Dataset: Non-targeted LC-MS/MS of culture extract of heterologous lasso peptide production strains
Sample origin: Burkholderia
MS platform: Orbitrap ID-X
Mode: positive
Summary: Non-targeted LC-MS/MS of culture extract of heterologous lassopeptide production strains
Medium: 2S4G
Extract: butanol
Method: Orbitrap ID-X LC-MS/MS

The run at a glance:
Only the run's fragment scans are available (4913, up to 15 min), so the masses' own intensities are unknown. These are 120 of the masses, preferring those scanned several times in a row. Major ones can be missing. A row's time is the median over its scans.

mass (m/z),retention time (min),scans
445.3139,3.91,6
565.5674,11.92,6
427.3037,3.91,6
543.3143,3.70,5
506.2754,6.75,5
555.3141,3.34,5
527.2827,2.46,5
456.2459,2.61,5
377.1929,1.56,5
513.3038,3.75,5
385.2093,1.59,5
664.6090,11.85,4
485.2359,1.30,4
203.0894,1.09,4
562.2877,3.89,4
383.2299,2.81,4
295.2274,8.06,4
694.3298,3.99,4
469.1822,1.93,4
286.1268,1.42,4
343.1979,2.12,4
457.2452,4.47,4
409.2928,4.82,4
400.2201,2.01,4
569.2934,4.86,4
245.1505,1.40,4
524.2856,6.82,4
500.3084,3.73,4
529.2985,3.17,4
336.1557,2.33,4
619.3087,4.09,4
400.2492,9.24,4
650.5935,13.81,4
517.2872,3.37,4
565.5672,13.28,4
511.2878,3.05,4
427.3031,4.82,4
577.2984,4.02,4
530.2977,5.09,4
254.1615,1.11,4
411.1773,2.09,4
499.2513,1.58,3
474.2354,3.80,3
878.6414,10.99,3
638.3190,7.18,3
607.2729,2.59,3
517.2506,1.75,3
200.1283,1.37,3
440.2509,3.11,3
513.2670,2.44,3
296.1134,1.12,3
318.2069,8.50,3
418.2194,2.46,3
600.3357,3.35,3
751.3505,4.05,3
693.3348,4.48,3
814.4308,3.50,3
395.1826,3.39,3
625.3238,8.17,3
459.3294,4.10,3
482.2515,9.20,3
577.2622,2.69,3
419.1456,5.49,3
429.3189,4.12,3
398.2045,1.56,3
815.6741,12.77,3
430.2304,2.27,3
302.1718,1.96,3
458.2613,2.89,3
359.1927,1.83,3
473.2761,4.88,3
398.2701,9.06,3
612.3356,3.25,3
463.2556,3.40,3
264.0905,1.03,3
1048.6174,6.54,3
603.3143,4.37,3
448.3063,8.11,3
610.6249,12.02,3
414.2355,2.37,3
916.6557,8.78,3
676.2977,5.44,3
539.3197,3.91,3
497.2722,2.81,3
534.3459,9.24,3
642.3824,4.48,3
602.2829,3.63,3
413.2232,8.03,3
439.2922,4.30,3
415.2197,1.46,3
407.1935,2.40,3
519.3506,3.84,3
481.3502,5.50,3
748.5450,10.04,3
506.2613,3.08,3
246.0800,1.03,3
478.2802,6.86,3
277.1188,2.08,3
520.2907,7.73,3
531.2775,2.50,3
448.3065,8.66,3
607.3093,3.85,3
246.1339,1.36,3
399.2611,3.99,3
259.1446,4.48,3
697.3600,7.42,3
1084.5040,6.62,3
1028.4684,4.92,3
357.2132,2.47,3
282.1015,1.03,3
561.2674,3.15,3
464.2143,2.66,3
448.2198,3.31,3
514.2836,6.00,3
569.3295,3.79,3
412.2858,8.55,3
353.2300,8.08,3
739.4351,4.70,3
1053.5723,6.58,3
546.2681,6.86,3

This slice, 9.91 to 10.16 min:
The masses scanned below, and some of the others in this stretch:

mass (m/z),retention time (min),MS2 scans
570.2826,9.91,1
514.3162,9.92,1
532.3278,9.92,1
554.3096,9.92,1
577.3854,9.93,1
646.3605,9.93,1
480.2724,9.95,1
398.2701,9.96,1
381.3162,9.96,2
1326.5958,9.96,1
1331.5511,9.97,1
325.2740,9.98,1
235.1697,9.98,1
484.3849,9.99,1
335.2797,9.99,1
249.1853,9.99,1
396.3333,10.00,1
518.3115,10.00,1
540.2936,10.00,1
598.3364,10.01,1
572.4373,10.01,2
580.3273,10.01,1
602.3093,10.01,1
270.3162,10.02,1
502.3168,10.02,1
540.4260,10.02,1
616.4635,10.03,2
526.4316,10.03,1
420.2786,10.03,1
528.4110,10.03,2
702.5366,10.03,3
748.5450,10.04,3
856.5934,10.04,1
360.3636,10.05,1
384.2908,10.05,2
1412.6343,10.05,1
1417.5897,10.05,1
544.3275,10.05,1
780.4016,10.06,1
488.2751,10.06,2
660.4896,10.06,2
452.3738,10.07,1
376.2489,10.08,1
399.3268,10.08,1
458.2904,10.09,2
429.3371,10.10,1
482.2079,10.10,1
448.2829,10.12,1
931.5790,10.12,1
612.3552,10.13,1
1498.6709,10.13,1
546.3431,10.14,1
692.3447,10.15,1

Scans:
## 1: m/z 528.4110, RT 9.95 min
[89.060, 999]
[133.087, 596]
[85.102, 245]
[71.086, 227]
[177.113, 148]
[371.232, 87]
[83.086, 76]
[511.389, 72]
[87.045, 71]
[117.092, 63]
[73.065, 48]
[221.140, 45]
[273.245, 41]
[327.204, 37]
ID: Likely CCCCCCCCCCOCCOCCOCCOCCOCCOCCOCCOCCO or a close isomer (C26H54O9, [M+NH4]+). (p = 0.71). Class: Organooxygen compounds.
Peak formulas, by exact mass: 133.087 C6H13O3+ | 117.092 C6H13O2+ | 89.060 C4H9O2+ | 87.045 C4H7O2+ | 85.102 C6H13+ | 83.086 C6H11+ | 73.065 C4H9O+ | 71.086 C5H11+

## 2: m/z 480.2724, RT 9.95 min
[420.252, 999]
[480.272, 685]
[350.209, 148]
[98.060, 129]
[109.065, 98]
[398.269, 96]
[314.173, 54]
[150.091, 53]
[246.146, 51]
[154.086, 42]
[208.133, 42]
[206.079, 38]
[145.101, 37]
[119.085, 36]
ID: Likely formula C27H39NO5 ([M+Na]+, ion C27H39NNaO5+). (p = 0.97).
Peak formulas, by exact mass: 480.272 C27H39NNaO5+ (precursor) | 420.252 C25H35NNaO3+ (C2H4O2 lost) | 398.269 C25H36NO3+ (C2H3NaO2 lost) | 350.209 C21H29NNaO2+ | 314.173 C17H25NNaO3+ | 246.146 C13H21NNaO2+ | 208.133 C12H18NO2+ | 154.086 C8H12NO2+ | 150.091 C9H12NO+ | 109.065 C7H9O+ | 98.060 C5H8NO+

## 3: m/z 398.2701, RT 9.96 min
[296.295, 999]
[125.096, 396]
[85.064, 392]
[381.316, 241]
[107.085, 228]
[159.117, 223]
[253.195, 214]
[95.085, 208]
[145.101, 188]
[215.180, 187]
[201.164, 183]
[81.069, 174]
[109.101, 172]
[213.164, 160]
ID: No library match. Formula: undetermined. Small ions: 159.117 C12H15+, 145.101 C11H13+, 109.101 C8H13+, 107.085 C8H11+, 95.085 C7H11+, 81.069 C6H9+.

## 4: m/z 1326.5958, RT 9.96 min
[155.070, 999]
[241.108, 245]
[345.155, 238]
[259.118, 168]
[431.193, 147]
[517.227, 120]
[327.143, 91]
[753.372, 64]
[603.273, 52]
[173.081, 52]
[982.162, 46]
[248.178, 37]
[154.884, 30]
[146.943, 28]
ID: Likely formula C60H92O31 ([M+NH4]+, ion C60H96NO31+). This ion alone may not settle the call. (p = 0.83).
Peak formulas, by exact mass: 517.227 C24H37O12+ | 431.193 C20H31O10+ | 345.155 C16H25O8+ | 327.143 C16H23O7+ | 259.118 C12H19O6+ | 241.108 C12H17O5+ | 173.081 C8H13O4+ | 155.070 C8H11O3+

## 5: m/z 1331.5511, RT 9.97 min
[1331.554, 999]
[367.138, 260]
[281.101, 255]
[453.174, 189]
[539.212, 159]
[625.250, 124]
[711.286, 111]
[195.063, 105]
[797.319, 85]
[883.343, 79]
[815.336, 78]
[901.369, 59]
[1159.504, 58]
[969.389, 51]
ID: Comes out with scan 4, and the two masses fit one molecule, C60H92O31, as [M+NH4]+ there and [M+Na]+ here. That would make the ion C60H92NaO31+.

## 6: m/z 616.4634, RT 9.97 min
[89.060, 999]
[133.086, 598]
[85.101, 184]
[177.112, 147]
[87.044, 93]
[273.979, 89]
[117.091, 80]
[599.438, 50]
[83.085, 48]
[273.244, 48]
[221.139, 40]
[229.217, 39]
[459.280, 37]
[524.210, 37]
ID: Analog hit: Polidocanol | CCCCCCCCCCCCOCCOCCOCCOCCOCCOCCOCCOCCOCCO | [M+NH4]+ | delta +15.9949 | +O. That gives C30H62O11 ([M+NH4]+). Probably an extra oxygen (hydroxylated or oxidized form); the site is not known. The formula is firmer than the structure.
Peak formulas, by exact mass: 599.438 C30H63O11+ (NH3 lost) | 229.217 C14H29O2+ | 221.139 C10H21O5+ | 177.112 C8H17O4+ | 133.086 C6H13O3+ | 117.091 C6H13O2+ | 89.060 C4H9O2+ | 87.044 C4H7O2+ | 85.101 C6H13+ | 83.085 C6H11+

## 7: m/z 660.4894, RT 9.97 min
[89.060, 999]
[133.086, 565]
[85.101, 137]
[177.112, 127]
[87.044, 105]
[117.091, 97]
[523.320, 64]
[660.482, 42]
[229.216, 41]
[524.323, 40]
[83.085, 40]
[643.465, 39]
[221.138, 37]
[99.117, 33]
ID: [M+NH4]+ of C32H66O12; a weak lead is CCCCCCCCCCOCCOCCOCCOCCOCCOCCOCCOCCOCCOCCOCCO or something close to it. (p = 0.58).
Peak formulas, by exact mass: 660.482 C32H70NO12+ (precursor) | 229.216 C14H29O2+ | 177.112 C8H17O4+ | 133.086 C6H13O3+ | 117.091 C6H13O2+ | 89.060 C4H9O2+ | 87.044 C4H7O2+ | 85.101 C6H13+ | 83.085 C6H11+

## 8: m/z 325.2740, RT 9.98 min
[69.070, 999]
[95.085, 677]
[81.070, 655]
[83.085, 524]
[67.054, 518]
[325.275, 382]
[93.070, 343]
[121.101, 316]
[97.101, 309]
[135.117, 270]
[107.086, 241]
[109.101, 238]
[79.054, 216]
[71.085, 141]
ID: The ion is C20H37O3+. (p = 1.00).
Peak formulas, by exact mass: 325.275 C20H37O3+ (precursor) | 135.117 C10H15+ | 121.101 C9H13+ | 109.101 C8H13+ | 107.086 C8H11+ | 97.101 C7H13+ | 95.085 C7H11+ | 93.070 C7H9+ | 83.085 C6H11+ | 81.070 C6H9+ | 79.054 C6H7+ | 71.085 C5H11+ | 69.070 C5H9+ | 67.054 C5H7+

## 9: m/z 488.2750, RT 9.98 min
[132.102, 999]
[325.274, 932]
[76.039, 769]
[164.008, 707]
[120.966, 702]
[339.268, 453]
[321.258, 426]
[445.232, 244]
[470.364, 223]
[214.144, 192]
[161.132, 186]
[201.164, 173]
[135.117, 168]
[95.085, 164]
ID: Likely formula C22H44NO7P ([M+Na]+, ion C22H44NNaO7P+). (p = 0.90). Class: Glycerophospholipids. This scan alone may not settle the call.
Peak formulas, by exact mass: 445.232 C20H39NaO7P+ (C2H5N lost) | 325.274 C20H37O3+ | 214.144 C11H20NO3+ | 201.164 C15H21+ | 164.008 C2H8NNaO4P+ | 161.132 C12H17+ | 135.117 C10H15+ | 132.102 C6H14NO2+ | 95.085 C7H11+ | 76.039 C2H6NO2+

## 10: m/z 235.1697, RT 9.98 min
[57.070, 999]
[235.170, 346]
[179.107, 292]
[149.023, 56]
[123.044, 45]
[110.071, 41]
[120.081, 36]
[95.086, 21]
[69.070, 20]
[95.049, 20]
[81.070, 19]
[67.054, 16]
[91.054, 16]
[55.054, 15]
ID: [M+H]+ of C15H22O2; best candidate, uncertain: 3,5-Ditert-butyl-4-hydroxybenzaldehyde, CC(C)(C)c1cc(C=O)cc(C(C)(C)C)c1O. (p = 0.54).
Ranked candidates for C15H22O2 [M+H]+: 54% 3,5-Ditert-butyl-4-hydroxybenzaldehyde, CC(C)(C)c1cc(C=O)cc(C(C)(C)C)c1O | 6% 3,5-Di-tert-butylsalicylaldehyde, CC(C)(C)c1cc(C=O)c(O)c(C(C)(C)C)c1 | 40% not listed
Peak formulas, by exact mass: 235.170 C15H23O2+ (precursor) | 179.107 C11H15O2+ (C4H8 lost) | 123.044 C7H7O2+ | 57.070 C4H9+

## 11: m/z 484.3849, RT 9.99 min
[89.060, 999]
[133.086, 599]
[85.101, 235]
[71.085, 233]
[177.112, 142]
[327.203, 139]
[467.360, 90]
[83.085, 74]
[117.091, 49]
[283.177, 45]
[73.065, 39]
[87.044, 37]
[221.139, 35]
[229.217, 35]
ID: [M+NH4]+ of C24H50O8; a weak lead is CCCCCCCCCCOCCOCCOCCOCCOCCOCCOCCO or something close to it. (p = 0.67).
Peak formulas, by exact mass: 467.360 C24H51O8+ (NH3 lost) | 327.203 C14H31O8+ | 177.112 C8H17O4+ | 133.086 C6H13O3+ | 117.091 C6H13O2+ | 89.060 C4H9O2+ | 85.101 C6H13+ | 83.085 C6H11+ | 71.085 C5H11+

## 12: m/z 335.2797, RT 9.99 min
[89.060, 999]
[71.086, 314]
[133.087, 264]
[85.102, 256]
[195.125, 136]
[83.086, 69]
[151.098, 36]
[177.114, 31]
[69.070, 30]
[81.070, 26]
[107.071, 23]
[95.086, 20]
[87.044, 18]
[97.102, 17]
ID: [M+H]+ of C18H38O5; a weak lead is 2-[2-[2-(2-decoxyethoxy)ethoxy]ethoxy]ethanol, CCCCCCCCCCOCCOCCOCCOCCO or something close to it. (p = 0.68).
Peak formulas, by exact mass: 85.102 C6H13+ | 83.086 C6H11+ | 71.086 C5H11+

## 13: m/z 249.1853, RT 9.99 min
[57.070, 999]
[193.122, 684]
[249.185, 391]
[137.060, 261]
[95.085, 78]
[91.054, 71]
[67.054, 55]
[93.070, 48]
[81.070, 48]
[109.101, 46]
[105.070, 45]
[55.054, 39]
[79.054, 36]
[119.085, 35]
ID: Likely 3',5'-Bis(tert-butyl)-4'-hydroxyacetophenone, CC(=O)c1cc(C(C)(C)C)c(O)c(C(C)(C)C)c1 (C16H24O2, [M+H]+). (p = 0.73).
Ranked candidates for C16H24O2 [M+H]+: 73% 3',5'-Bis(tert-butyl)-4'-hydroxyacetophenone, CC(=O)c1cc(C(C)(C)C)c(O)c(C(C)(C)C)c1 | 3% 1-(3,5-ditert-butyl-2-hydroxyphenyl)ethanone, CC(=O)c1cc(C(C)(C)C)cc(C(C)(C)C)c1O | 3% 7-tert-butyl-2,2,8-trimethyl-3,4-dihydrochromen-6-ol, Cc1c2c(cc(O)c1C(C)(C)C)CCC(C)(C)O2 | 21% not listed
Peak formulas, by exact mass: 249.185 C16H25O2+ (precursor) | 193.122 C12H17O2+ from *c1cc(C(C)=O)cc(C(C)(C)C)c1O | 137.060 C8H9O2+ | 109.101 C8H13+ | 105.070 C8H9+ | 95.085 C7H11+ | 93.070 C7H9+ | 91.054 C7H7+ | 81.070 C6H9+ | 67.054 C5H7+ | 57.070 C4H9+ from *C(C)(C)C

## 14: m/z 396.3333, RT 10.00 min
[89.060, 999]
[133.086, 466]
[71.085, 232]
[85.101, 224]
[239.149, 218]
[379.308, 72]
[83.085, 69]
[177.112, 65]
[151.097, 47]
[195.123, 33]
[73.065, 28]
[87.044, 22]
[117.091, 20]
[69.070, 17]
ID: [M+NH4]+ of C20H42O6; a weak lead is 2-[2-[2-[2-(2-decoxyethoxy)ethoxy]ethoxy]ethoxy]ethanol, CCCCCCCCCCOCCOCCOCCOCCOCCO or something close to it. (p = 0.52).
Peak formulas, by exact mass: 239.149 C10H23O6+ | 177.112 C8H17O4+ | 151.097 C6H15O4+ | 133.086 C6H13O3+ | 89.060 C4H9O2+ | 85.101 C6H13+ | 83.085 C6H11+ | 71.085 C5H11+

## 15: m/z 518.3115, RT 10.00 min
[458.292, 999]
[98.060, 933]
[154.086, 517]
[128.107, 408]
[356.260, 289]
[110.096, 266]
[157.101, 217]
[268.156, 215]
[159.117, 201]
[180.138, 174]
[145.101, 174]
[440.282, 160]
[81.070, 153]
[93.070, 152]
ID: Likely formula C29H43NO7 ([M+H]+, ion C29H44NO7+). (p = 0.76).
Peak formulas, by exact mass: 180.138 C11H18NO+ | 159.117 C12H15+ | 157.101 C12H13+ | 154.086 C8H12NO2+ | 145.101 C11H13+ | 128.107 C7H14NO+ | 110.096 C7H12N+ | 98.060 C5H8NO+ | 93.070 C7H9+ | 81.070 C6H9+

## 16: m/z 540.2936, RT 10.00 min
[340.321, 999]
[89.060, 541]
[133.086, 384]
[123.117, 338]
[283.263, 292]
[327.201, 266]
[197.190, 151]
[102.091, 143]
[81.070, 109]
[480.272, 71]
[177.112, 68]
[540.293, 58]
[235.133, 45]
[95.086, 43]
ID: Comes out with scan 15, and together they fit one molecule, C29H43NO7, as [M+H]+ there and [M+Na]+ here. That would make the ion C29H43NNaO7+.
Peak formulas, by exact mass: 540.293 C29H43NNaO7+ (precursor) | 480.272 C27H39NNaO5+ (C2H4O2 lost) | 283.263 C18H35O2+ | 235.133 C14H19O3+ | 197.190 C13H25O+ | 123.117 C9H15+ | 102.091 C5H12NO+ | 95.086 C7H11+ | 81.070 C6H9+

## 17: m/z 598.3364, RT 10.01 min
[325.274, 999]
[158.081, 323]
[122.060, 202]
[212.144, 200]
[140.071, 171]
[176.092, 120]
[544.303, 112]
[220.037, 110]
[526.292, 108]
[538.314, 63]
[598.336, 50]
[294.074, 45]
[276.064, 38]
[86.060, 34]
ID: Ion formula probably C32H49NNaO8+. This ion alone may not settle the call. (p = 0.72).
Peak formulas, by exact mass: 598.336 C32H49NNaO8+ (precursor) | 538.314 C30H45NNaO6+ (C2H4O2 lost) | 325.274 C20H37O3+ | 294.074 C15H13NNaO4+ | 220.037 C12H7NNaO2+ | 212.144 C15H18N+ | 176.092 C7H14NO4+ | 158.081 C7H12NO3+ | 140.071 C7H10NO2+ | 122.060 C7H8NO+

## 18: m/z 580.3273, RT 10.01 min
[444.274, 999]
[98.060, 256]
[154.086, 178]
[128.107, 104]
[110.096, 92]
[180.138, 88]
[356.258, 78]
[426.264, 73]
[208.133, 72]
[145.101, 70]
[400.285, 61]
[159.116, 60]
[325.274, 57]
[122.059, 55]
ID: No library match. Candidate ion formulas, none certain: C34H46NO7+, score 0.78. Assuming C34H46NO7+: assigned product ions: 444.274 C26H38NO5+, 426.264 C26H36NO4+, 400.285 C25H38NO3+, 356.258 C23H34NO2+, 325.274 C20H37O3+, 208.133 C12H18NO2+, 180.138 C11H18NO+, 159.116 C12H15+, 154.086 C8H12NO2+, 145.101 C11H13+, 128.107 C7H14NO+, 122.059 C7H8NO+, 110.096 C7H12N+, 98.060 C5H8NO+.

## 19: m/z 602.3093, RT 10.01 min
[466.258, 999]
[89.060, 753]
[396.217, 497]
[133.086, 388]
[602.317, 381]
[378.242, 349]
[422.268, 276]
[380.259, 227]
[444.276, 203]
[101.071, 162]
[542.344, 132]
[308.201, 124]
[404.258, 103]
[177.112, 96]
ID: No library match. Formula: undetermined. Small ions: 133.086 C6H13O3+, 101.071 C4H9N2O+, 89.060 C4H9O2+. Possible markers: 133.086 (polyethylene glycol unit), 89.060 (polyethylene glycol unit).

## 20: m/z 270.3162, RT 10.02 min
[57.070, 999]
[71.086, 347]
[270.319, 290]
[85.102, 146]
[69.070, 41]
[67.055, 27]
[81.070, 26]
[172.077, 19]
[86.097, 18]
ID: The ion is C18H40N+. (p = 1.00).
Peak formulas, by exact mass: 270.319 C18H40N+ (precursor) | 85.102 C6H13+ | 71.086 C5H11+ | 69.070 C5H9+ | 57.070 C4H9+

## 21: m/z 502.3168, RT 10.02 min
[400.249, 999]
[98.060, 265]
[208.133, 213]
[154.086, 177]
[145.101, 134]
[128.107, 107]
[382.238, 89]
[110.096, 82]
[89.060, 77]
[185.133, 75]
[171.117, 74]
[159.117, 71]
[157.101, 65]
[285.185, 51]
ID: The ion is C29H44NO6+. (p = 0.96).
Peak formulas, by exact mass: 400.249 C24H34NO4+ | 382.238 C24H32NO3+ | 285.185 C19H25O2+ | 208.133 C12H18NO2+ | 185.133 C14H17+ | 171.117 C13H15+ | 159.117 C12H15+ | 157.101 C12H13+ | 154.086 C8H12NO2+ | 145.101 C11H13+ | 128.107 C7H14NO+ | 110.096 C7H12N+ | 98.060 C5H8NO+

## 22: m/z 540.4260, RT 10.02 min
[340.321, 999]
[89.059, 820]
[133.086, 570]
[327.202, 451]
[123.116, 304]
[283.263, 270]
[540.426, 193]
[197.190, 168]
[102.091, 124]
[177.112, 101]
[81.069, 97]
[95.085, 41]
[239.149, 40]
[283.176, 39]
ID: Ion formula probably C31H58NO6+. (p = 0.86).
Peak formulas, by exact mass: 540.426 C31H58NO6+ (precursor) | 340.321 C21H42NO2+ | 283.263 C18H35O2+ | 197.190 C13H25O+ | 123.116 C9H15+ | 102.091 C5H12NO+ | 95.085 C7H11+ | 81.069 C6H9+

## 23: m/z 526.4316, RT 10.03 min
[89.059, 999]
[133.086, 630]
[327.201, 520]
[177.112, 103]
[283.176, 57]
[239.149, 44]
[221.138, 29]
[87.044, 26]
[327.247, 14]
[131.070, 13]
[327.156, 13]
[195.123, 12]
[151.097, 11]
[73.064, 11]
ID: Likely formula C27H56O8 ([M+NH4]+, ion C27H60NO8+). (p = 0.99).
Ranked candidates for C27H56O8 [M+NH4]+: 19% CCCCCCCCCCCCCOCCOCCOCCOCCOCCOCCOCCO | 10% CCCCCCCCCCCC(C)OCCOCCOCCOCCOCCOCCOCCO (in silico) | 71% not listed
Peak formulas, by exact mass: 327.201 C14H31O8+ | 283.176 C12H27O7+ | 239.149 C10H23O6+

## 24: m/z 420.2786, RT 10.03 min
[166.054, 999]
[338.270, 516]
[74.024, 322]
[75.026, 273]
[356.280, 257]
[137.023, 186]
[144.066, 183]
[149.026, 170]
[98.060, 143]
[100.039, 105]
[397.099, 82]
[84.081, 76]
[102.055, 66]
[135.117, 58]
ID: Likely formula C21H41NO5S ([M+H]+, ion C21H42NO5S+). (p = 0.98).
Ranked candidates for C21H41NO5S [M+H]+: 15% CCCCCCCCCCCCCC(O)CC(=O)NC(CCS(C)=O)C(=O)O (in silico) | 85% not listed
Peak formulas, by exact mass: 356.280 C20H38NO4+ (CH4OS lost) | 338.270 C20H36NO3+ | 166.054 C5H12NO3S+ | 149.026 C5H9O3S+ | 144.066 C6H10NO3+ | 137.023 C7H5O3+ | 135.117 C10H15+ | 102.055 C4H8NO2+ | 100.039 C4H6NO2+ | 98.060 C5H8NO+ | 84.081 C5H10N+ | 75.026 C3H7S+ | 74.024 C2H4NO2+

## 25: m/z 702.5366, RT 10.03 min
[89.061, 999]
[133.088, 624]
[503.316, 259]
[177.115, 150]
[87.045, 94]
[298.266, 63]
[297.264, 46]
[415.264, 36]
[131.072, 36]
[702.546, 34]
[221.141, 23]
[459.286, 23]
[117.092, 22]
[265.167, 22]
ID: Ion formula probably C35H76NO12+.

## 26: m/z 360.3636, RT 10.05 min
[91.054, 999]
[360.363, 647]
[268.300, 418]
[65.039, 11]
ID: [M]+ of C25H46N; a weak lead is Cetalkonium, CCCCCCCCCCCCCCCC[N+](C)(C)Cc1ccccc1 or something close to it. (p = 0.66).
Peak formulas, by exact mass: 360.363 C25H46N+ (precursor) | 268.300 C18H38N+ (C7H8 lost) | 91.054 C7H7+

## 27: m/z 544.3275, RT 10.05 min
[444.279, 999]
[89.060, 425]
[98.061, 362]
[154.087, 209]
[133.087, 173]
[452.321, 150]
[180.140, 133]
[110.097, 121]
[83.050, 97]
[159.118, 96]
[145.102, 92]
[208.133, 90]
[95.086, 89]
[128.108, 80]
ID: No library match. Formula: undetermined. Small ions: 145.102 C11H13+, 98.061 C5H8NO+, 95.086 C7H11+, 89.060 C4H9O2+, 83.050 C5H7O+. Possible markers: 89.060 (polyethylene glycol unit).

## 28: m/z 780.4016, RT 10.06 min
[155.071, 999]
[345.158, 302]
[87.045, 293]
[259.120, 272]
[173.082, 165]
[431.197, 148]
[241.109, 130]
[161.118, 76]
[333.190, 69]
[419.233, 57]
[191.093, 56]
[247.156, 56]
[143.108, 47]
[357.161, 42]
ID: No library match. Formula: undetermined. Small ions: 173.082 C9H9N4+, 87.045 C4H7O2+.

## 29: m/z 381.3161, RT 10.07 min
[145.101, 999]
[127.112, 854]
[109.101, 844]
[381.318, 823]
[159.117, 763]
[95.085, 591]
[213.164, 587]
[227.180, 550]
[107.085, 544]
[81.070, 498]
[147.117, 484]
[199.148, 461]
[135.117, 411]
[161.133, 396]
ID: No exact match. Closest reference: 24-oxocholesterol (LMST01010133), CC(C)C(=O)CCC(C)C1CCC2C3CC=C4CC(O)CCC4(C)C3CCC12C ([M+H-H2O]+ 383.3308), shifted by -2.0157 (-H2). That gives C27H41O+. The formula is firmer than the structure.
Peak formulas, by exact mass: 381.318 C27H41O+ (precursor) | 227.180 C17H23+ | 213.164 C16H21+ | 199.148 C15H19+ | 161.133 C12H17+ | 159.117 C12H15+ | 147.117 C11H15+ | 145.101 C11H13+ | 135.117 C10H15+ | 127.112 C8H15O+ | 109.101 C8H13+ | 107.085 C8H11+ | 95.085 C7H11+ | 81.070 C6H9+

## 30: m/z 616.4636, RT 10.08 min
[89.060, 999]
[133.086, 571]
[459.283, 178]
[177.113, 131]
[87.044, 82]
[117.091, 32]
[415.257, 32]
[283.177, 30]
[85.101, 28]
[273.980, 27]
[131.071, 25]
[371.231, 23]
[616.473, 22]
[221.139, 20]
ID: Likely formula C30H62O11 ([M+NH4]+, ion C30H66NO11+). (p = 0.96).
Ranked candidates for C30H62O11 [M+NH4]+: 60% CCCCCCCCCCOCCOCCOCCOCCOCCOCCOCCOCCOCCOCCO | 40% not listed
Peak formulas, by exact mass: 177.113 C8H17O4+ | 133.086 C6H13O3+ | 89.060 C4H9O2+ | 87.044 C4H7O2+

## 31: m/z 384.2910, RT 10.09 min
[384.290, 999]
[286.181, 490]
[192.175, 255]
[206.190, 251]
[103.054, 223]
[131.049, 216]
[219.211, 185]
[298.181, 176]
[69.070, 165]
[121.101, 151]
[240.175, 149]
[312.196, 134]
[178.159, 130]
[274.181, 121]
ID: The ion is C25H38NO2+. (p = 0.90).
Peak formulas, by exact mass: 384.290 C25H38NO2+ (precursor) | 312.196 C20H26NO2+ (C5H12 lost) | 298.181 C19H24NO2+ (C6H14 lost) | 286.181 C18H24NO2+ (C7H14 lost) | 274.181 C17H24NO2+ | 240.175 C17H22N+ | 219.211 C16H27+ | 206.190 C14H24N+ | 192.175 C13H22N+ | 178.159 C12H20N+ | 131.049 C9H7O+ | 121.101 C9H13+ | 103.054 C8H7+ | 69.070 C5H9+

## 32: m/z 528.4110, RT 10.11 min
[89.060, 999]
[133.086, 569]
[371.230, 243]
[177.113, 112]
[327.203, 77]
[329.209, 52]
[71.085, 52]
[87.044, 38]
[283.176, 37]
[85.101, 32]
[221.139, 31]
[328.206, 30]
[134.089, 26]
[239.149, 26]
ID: Likely formula C26H54O9 ([M+NH4]+, ion C26H58NO9+). (p = 0.97).
Ranked candidates for C26H54O9 [M+NH4]+: 12% CCCCCCCCCCOCCOCCOCCOCCOCCOCCOCCOCCO | 7% CCCCCCC(CCC)OCCOCCOCCOCCOCCOCCOCCOCCO | 4% CCCCCCCCC(C)OCCOCCOCCOCCOCCOCCOCCOCCO (in silico) | 77% not listed
Peak formulas, by exact mass: 327.203 C14H31O8+ | 177.113 C8H17O4+ | 133.086 C6H13O3+ | 89.060 C4H9O2+ | 71.085 C5H11+

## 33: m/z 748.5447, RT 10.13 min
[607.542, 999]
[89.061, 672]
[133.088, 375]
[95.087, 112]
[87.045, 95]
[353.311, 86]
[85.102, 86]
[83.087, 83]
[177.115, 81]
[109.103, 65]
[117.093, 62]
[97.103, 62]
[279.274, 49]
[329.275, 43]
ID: Ion formula probably C36H78NO14+. This scan alone may not settle the call.

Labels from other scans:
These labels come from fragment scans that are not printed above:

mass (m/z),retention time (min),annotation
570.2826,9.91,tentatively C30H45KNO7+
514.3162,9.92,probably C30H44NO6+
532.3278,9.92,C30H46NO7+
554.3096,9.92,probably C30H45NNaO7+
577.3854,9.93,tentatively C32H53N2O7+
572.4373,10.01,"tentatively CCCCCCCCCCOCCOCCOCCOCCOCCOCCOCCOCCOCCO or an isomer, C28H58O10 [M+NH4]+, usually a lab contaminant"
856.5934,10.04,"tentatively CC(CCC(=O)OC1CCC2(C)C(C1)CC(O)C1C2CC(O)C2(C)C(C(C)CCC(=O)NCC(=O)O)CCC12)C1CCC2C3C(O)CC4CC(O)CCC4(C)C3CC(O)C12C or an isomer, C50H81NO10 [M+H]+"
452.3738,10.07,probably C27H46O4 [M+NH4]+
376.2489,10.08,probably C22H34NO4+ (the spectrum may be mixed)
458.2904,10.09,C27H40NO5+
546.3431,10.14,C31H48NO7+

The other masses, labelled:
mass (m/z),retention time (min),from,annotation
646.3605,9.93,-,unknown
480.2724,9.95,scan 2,probably C27H39NO5 [M+Na]+
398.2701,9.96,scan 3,unknown
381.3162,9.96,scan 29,C27H41O+
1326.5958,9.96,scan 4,probably C60H92O31 [M+NH4]+
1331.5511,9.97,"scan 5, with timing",probably [M+Na]+ of the molecule that gives 1326.5958 (C60H92O31)
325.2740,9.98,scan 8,C20H37O3+
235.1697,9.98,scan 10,"tentatively 3,5-Ditert-butyl-4-hydroxybenzaldehyde, C15H22O2 [M+H]+, usually a lab contaminant"
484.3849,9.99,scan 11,"tentatively CCCCCCCCCCOCCOCCOCCOCCOCCOCCOCCO or an isomer, C24H50O8 [M+NH4]+, usually a lab contaminant"
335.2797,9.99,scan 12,"tentatively 2-[2-[2-(2-decoxyethoxy)ethoxy]ethoxy]ethanol or an isomer, C18H38O5 [M+H]+, usually a lab contaminant"
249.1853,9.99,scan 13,"likely 3',5'-Bis(tert-butyl)-4'-hydroxyacetophenone, C16H24O2 [M+H]+, usually a lab contaminant"
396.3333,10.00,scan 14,"tentatively 2-[2-[2-[2-(2-decoxyethoxy)ethoxy]ethoxy]ethoxy]ethanol or an isomer, C20H42O6 [M+NH4]+, usually a lab contaminant"
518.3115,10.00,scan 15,probably C29H43NO7 [M+H]+
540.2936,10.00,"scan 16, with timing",probably [M+Na]+ of the molecule that gives 518.3115 (C29H43NO7)
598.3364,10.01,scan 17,tentatively C32H49NNaO8+
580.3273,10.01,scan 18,unknown
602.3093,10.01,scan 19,unknown
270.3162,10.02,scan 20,C18H40N+
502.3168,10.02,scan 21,C29H44NO6+
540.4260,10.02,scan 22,tentatively C31H58NO6+
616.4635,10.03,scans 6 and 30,"probably C30H62O11 [M+NH4]+, in a PEG-type series, so probably a contaminant"
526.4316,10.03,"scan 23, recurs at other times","probably C27H56O8 [M+NH4]+ (perhaps background, or a peak's tail)"
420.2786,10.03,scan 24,probably C21H41NO5S [M+H]+
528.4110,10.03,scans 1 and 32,"likely CCCCCCCCCCOCCOCCOCCOCCOCCOCCOCCOCCO or an isomer, C26H54O9 [M+NH4]+, usually a lab contaminant"
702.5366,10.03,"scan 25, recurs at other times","tentatively C35H76NO12+ (perhaps background, or a peak's tail)"
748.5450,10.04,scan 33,tentatively C36H78NO14+
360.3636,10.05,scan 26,"tentatively Cetalkonium or an isomer, C25H46N [M]+, usually a lab contaminant"
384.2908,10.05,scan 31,C25H38NO2+
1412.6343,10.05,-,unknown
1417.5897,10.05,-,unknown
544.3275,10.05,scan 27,unknown
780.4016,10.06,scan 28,unknown
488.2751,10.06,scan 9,probably C22H44NO7P [M+Na]+
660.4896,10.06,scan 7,"tentatively CCCCCCCCCCOCCOCCOCCOCCOCCOCCOCCOCCOCCOCCOCCO or an isomer, C32H66O12 [M+NH4]+, usually a lab contaminant"
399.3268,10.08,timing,probably [M+H-2H2O]+ of the molecule that gives 452.3738 (C27H46O4)
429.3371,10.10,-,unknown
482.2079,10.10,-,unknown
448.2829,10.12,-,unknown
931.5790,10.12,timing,probably [2M+H]+ of the molecule that gives 488.2751 (C22H44NO7P)
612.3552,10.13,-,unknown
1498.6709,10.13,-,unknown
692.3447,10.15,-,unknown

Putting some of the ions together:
- At 9.96 min, 2 masses probably come from one molecule, C60H92O31: 1326.5958 [M+NH4]+ and 1331.5511 [M+Na]+.
- At 10.00 min, 2 masses probably come from one molecule, C29H43NO7: 518.3115 [M+H]+ and 540.2936 [M+Na]+.
- At 10.06 min, 2 masses probably come from one molecule, C22H44NO7P: 488.2751 [M+Na]+ and 931.5790 [2M+H]+.
- At 10.07 min, 2 masses probably come from one molecule, C27H46O4: 452.3738 [M+NH4]+ and 399.3268 [M+H-2H2O]+.